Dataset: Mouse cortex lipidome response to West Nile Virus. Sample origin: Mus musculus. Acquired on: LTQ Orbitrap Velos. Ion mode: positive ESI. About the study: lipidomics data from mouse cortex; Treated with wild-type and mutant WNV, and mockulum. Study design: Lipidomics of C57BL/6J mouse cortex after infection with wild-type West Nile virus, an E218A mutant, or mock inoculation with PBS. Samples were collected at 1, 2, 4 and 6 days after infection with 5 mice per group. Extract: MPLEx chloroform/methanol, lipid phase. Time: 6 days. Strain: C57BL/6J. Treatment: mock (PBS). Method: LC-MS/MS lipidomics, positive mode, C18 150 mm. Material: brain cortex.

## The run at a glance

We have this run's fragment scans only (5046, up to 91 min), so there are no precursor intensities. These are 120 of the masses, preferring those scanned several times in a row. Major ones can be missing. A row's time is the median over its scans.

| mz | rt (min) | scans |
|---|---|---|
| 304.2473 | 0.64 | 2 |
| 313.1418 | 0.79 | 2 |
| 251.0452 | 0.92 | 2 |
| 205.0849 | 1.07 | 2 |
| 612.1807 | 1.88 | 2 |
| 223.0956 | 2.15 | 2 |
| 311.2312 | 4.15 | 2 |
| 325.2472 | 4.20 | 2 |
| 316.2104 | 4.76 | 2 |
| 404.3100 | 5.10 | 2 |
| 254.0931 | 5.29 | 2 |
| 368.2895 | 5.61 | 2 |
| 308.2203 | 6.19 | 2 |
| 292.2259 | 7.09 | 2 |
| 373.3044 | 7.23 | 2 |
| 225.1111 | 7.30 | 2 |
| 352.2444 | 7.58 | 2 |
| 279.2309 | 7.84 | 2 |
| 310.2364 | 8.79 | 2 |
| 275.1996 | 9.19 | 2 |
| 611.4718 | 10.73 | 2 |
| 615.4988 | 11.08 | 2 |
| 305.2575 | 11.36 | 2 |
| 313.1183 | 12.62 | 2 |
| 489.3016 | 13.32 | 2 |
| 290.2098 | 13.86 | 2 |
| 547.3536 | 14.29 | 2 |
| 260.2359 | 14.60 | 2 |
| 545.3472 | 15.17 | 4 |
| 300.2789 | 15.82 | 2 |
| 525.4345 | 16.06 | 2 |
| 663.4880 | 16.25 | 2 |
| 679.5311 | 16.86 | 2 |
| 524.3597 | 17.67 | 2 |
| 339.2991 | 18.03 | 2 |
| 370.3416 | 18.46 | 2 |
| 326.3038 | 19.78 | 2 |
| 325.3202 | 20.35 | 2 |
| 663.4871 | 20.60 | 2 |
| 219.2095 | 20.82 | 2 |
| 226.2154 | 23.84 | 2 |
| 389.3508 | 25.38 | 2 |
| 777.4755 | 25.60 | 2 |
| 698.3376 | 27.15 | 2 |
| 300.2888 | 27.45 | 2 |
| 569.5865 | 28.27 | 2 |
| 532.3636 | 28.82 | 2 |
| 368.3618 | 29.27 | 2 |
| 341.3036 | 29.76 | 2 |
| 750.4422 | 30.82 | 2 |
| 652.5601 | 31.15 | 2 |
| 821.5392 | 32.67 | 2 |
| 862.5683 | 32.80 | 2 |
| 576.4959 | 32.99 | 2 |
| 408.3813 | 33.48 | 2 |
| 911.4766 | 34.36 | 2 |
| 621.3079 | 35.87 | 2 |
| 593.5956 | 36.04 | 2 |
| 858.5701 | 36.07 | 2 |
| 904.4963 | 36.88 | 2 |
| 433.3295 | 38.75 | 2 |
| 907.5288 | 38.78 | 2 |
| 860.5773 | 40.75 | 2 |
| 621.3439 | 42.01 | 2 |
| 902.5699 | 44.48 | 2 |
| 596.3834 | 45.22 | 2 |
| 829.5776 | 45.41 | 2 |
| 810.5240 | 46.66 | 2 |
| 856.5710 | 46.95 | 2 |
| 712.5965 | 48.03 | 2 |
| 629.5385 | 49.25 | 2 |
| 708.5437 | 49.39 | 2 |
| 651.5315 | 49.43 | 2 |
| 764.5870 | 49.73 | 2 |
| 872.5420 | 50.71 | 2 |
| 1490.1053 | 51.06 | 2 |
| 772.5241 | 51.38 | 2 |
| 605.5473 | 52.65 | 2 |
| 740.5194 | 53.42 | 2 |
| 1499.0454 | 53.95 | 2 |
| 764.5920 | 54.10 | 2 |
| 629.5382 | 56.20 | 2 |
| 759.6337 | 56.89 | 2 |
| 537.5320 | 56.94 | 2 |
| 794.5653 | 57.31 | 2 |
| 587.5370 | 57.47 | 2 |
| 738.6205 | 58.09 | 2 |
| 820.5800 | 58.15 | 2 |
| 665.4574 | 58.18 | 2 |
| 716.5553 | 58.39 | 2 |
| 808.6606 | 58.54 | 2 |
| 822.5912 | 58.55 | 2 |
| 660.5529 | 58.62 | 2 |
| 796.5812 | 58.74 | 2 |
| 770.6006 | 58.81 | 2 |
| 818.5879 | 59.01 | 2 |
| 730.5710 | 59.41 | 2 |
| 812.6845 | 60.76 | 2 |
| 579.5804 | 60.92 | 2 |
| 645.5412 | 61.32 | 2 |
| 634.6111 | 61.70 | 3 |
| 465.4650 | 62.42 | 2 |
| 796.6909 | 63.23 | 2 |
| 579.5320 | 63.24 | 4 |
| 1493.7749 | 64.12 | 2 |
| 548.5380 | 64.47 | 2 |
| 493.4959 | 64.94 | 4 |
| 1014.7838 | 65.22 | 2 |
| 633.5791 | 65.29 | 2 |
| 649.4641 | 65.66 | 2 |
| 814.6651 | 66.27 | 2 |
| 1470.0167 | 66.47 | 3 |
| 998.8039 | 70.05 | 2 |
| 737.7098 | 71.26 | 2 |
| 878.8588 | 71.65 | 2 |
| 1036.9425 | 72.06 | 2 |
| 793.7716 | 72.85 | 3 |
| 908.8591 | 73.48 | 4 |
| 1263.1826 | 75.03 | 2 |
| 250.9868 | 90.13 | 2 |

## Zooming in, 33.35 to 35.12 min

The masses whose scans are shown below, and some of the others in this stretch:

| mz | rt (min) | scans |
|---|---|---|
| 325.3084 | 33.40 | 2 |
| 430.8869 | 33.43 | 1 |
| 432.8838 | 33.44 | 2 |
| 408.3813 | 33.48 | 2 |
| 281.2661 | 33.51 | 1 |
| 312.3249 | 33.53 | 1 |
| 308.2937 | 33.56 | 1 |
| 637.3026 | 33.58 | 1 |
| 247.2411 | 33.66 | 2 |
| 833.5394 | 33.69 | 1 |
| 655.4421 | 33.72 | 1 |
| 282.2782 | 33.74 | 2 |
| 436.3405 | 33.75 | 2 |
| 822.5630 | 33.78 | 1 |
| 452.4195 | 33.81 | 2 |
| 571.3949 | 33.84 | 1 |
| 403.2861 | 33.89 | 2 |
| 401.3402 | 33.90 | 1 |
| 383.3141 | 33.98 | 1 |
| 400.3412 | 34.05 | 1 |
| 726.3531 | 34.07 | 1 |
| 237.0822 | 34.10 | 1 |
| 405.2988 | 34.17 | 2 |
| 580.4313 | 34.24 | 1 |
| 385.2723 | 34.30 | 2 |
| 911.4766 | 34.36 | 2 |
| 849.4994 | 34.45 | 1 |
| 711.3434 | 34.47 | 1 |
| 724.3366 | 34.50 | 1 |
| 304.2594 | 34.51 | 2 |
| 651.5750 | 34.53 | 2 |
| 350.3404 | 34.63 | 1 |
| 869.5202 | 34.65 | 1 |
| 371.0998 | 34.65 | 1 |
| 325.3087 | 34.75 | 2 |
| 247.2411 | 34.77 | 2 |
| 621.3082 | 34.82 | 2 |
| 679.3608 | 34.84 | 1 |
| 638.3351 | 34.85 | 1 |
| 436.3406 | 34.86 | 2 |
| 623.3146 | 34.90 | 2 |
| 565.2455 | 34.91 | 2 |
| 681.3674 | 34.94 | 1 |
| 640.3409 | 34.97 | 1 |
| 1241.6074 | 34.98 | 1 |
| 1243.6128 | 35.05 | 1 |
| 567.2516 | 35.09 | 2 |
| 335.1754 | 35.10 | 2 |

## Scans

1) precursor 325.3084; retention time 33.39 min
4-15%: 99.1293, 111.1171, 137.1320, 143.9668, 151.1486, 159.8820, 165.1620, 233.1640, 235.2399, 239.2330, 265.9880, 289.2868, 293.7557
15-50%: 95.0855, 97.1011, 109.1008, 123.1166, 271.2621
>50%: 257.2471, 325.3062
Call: Tentative composition C21H41O2+.
Assigned peaks:
- m/z 95.0855 C7H11+
- m/z 97.1011 C7H13+
- m/z 109.1008 C8H13+
- m/z 111.1171 C8H15+
- m/z 123.1166 C9H15+
- m/z 137.1320 C10H17+
- m/z 151.1486 C11H19+
- m/z 257.2471 C16H33O2+
- m/z 271.2621 C17H35O2+
- m/z 325.3062 C21H41O2+ (precursor)

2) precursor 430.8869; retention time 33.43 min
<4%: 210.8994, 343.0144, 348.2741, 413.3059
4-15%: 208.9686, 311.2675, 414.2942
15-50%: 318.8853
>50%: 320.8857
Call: Reads as inorganic or metal-containing ion. This scan alone may not settle the call.

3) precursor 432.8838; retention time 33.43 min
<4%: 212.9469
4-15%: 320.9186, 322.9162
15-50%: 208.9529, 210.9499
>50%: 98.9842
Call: Reads as inorganic or metal-containing ion.

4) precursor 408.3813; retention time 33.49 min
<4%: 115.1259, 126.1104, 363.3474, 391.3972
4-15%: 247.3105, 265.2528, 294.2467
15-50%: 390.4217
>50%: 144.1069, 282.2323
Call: Ion formula C26H50NO2+; adduct and structure open. This scan alone may not settle the call. Some main peaks are unassigned, so the spectrum may be mixed.

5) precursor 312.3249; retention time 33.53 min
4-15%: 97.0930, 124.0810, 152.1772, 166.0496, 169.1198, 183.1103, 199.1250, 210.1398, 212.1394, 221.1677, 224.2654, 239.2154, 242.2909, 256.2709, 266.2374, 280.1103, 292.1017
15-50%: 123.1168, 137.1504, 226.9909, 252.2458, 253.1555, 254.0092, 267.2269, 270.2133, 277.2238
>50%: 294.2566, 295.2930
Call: Tentative composition C20H42NO+.

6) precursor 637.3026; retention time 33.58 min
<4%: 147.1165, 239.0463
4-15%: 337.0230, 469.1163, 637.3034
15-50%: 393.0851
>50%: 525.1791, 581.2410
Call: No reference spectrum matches. Tentative formulas, best first: C35H51KO6P+, score 0.15; C28H46N4NaO11+, score 0.14. Neutral losses: C4H8 to 581.2410.

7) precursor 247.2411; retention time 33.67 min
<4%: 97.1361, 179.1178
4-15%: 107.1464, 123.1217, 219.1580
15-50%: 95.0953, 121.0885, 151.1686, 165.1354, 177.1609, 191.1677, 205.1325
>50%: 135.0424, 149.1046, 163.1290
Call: Ion formula C18H31+; adduct and structure open. This scan alone may not settle the call. Some main peaks are unassigned, so the spectrum may be mixed.

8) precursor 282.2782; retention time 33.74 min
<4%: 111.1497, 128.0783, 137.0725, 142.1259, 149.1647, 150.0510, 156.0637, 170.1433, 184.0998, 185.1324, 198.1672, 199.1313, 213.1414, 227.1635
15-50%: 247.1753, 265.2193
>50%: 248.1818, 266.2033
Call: Tentative composition C18H36NO+. Some main peaks are unassigned, so the spectrum may be mixed.

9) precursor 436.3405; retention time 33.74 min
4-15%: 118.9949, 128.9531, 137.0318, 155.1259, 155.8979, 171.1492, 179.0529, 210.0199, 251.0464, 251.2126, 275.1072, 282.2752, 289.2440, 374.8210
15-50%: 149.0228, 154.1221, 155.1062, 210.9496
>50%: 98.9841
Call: Tentative composition C26H46NO4+. This scan alone may not settle the call.

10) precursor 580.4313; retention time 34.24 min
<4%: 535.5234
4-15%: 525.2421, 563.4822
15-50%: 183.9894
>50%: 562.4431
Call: Tentative composition C30H63NO7P+. This scan alone may not settle the call. Some main peaks are unassigned, so the spectrum may be mixed.

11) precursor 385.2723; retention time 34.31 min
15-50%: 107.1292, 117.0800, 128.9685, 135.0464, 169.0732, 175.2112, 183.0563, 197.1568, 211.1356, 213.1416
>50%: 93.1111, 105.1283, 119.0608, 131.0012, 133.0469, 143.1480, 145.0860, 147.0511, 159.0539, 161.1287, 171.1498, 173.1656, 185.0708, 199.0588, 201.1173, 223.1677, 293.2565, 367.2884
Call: Ion formula C25H37O3+; adduct and structure open. This scan alone may not settle the call. Some main peaks are unassigned, so the spectrum may be mixed.

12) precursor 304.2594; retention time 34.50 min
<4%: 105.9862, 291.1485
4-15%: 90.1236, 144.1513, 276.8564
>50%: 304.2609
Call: Tentative composition C18H35NNaO+. Another ion of the same compound would help confirm this.

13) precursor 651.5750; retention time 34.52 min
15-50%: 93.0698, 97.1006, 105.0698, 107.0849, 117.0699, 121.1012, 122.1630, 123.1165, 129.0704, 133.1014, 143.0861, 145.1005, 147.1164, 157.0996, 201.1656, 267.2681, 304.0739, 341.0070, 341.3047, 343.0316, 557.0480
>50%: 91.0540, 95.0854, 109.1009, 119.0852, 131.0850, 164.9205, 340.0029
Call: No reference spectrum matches. No formula scored well. Small ions: 147.1164 C11H15+, 145.1005 C11H13+, 133.1014 C10H13+, 131.0850 C10H11+, 123.1165 C9H15+, 121.1012 C9H13+, 119.0852 C9H11+, 117.0699 C9H9+, 109.1009 C8H13+, 107.0849 C8H11+, 105.0698 C8H9+, 97.1006 C7H13+, 95.0854 C7H11+, 93.0698 C7H9+, 91.0540 C7H7+.

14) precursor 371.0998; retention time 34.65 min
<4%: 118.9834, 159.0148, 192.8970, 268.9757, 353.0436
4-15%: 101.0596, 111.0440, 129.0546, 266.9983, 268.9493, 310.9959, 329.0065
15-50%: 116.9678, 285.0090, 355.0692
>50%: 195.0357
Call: Reads as siloxane background ion.

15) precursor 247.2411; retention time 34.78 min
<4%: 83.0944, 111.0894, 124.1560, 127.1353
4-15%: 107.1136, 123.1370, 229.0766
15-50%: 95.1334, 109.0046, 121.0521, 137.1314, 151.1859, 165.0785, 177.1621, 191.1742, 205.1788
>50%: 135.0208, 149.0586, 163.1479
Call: Ion formula C18H31+; adduct and structure open. This scan alone may not settle the call. Some main peaks are unassigned, so the spectrum may be mixed.

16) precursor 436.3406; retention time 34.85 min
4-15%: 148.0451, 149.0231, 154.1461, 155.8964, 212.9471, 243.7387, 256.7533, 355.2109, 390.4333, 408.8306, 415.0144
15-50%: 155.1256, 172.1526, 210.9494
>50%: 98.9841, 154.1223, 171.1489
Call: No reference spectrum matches. No formula scored well. Small ions: 171.1489 C9H19N2O+, 154.1223 C9H16NO+.

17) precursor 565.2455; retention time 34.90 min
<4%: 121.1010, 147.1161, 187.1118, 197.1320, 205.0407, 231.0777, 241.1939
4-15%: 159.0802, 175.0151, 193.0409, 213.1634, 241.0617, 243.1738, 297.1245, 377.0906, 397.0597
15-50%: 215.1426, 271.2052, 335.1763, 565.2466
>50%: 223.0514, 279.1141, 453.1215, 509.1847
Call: Tentative composition C29H43O7P2+.
Assigned peaks:
- m/z 159.0802 C11H11O+
- m/z 175.0151 C6H8O4P+
- m/z 213.1634 C16H21+
- m/z 215.1426 C15H19O+
- m/z 223.0514 C11H12O3P+
- m/z 241.0617 C11H14O4P+
- m/z 243.1738 C17H23O+
- m/z 271.2052 C19H27O+
- m/z 279.1141 C15H20O3P+
- m/z 297.1245 C15H22O4P+
- m/z 335.1763 C19H28O3P+
- m/z 377.0906 C15H23O7P2+
- m/z 397.0597 C17H19O7P2+
- m/z 453.1215 C21H27O7P2+
- m/z 509.1847 C25H35O7P2+
- m/z 565.2466 C29H43O7P2+ (precursor)

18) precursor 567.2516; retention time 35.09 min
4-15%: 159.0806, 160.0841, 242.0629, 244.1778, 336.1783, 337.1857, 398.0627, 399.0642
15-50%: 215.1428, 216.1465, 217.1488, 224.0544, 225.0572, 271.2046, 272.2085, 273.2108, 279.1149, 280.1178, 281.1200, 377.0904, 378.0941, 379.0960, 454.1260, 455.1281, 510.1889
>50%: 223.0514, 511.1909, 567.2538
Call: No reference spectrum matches. No formula scored well. Neutral losses: C4H8 to 511.1909.

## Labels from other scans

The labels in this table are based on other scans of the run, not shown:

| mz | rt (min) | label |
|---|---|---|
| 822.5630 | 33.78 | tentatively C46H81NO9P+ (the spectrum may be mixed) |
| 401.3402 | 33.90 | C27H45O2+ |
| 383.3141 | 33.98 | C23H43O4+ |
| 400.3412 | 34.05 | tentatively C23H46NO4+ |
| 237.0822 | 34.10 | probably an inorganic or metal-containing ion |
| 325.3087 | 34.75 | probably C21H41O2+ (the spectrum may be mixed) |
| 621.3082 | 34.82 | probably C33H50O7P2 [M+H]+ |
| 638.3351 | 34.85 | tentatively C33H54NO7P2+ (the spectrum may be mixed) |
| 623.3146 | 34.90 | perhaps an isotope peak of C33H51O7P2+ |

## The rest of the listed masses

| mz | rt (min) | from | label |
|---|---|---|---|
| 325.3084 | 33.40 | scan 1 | tentatively C21H41O2+ |
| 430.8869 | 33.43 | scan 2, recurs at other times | probably an inorganic or metal-containing ion (perhaps background, or a peak's tail) |
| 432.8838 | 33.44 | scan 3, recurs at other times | probably an inorganic or metal-containing ion (perhaps background, or a peak's tail) |
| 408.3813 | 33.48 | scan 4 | probably C26H50NO2+ (the spectrum may be mixed) |
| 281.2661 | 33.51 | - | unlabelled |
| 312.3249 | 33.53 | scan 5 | tentatively C20H42NO+ |
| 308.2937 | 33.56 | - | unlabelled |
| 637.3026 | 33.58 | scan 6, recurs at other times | unlabelled (perhaps background, or a peak's tail) |
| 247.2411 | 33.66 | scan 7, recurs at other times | probably C18H31+ (the spectrum may be mixed) (perhaps background, or a peak's tail) |
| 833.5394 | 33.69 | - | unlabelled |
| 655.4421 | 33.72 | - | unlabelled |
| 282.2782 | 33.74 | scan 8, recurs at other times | tentatively C18H36NO+ (the spectrum may be mixed) (perhaps background, or a peak's tail) |
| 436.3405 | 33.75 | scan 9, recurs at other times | tentatively C26H46NO4+ (perhaps background, or a peak's tail) |
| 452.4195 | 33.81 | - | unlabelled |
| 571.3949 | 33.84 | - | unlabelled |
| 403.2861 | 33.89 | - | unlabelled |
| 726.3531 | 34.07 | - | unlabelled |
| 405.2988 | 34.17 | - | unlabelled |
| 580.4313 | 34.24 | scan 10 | tentatively C30H63NO7P+ (the spectrum may be mixed) |
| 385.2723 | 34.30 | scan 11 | probably C25H37O3+ (the spectrum may be mixed) |
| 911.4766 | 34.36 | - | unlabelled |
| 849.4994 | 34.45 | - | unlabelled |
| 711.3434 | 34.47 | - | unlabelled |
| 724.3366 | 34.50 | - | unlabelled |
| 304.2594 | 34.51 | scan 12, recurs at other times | tentatively C18H35NNaO+ (perhaps background, or a peak's tail) |
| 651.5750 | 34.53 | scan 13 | unlabelled |
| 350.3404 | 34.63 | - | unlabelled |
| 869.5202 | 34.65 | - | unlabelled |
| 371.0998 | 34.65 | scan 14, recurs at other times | probably a siloxane background ion (perhaps background, or a peak's tail) |
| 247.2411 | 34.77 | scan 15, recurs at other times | probably C18H31+ (the spectrum may be mixed) (perhaps background, or a peak's tail) |
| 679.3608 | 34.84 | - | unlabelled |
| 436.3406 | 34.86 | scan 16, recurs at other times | unlabelled (perhaps background, or a peak's tail) |
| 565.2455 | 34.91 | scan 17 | tentatively C29H43O7P2+ |
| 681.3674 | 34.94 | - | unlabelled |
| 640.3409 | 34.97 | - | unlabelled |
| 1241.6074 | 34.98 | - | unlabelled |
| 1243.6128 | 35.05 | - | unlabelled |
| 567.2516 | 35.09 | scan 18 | unlabelled |
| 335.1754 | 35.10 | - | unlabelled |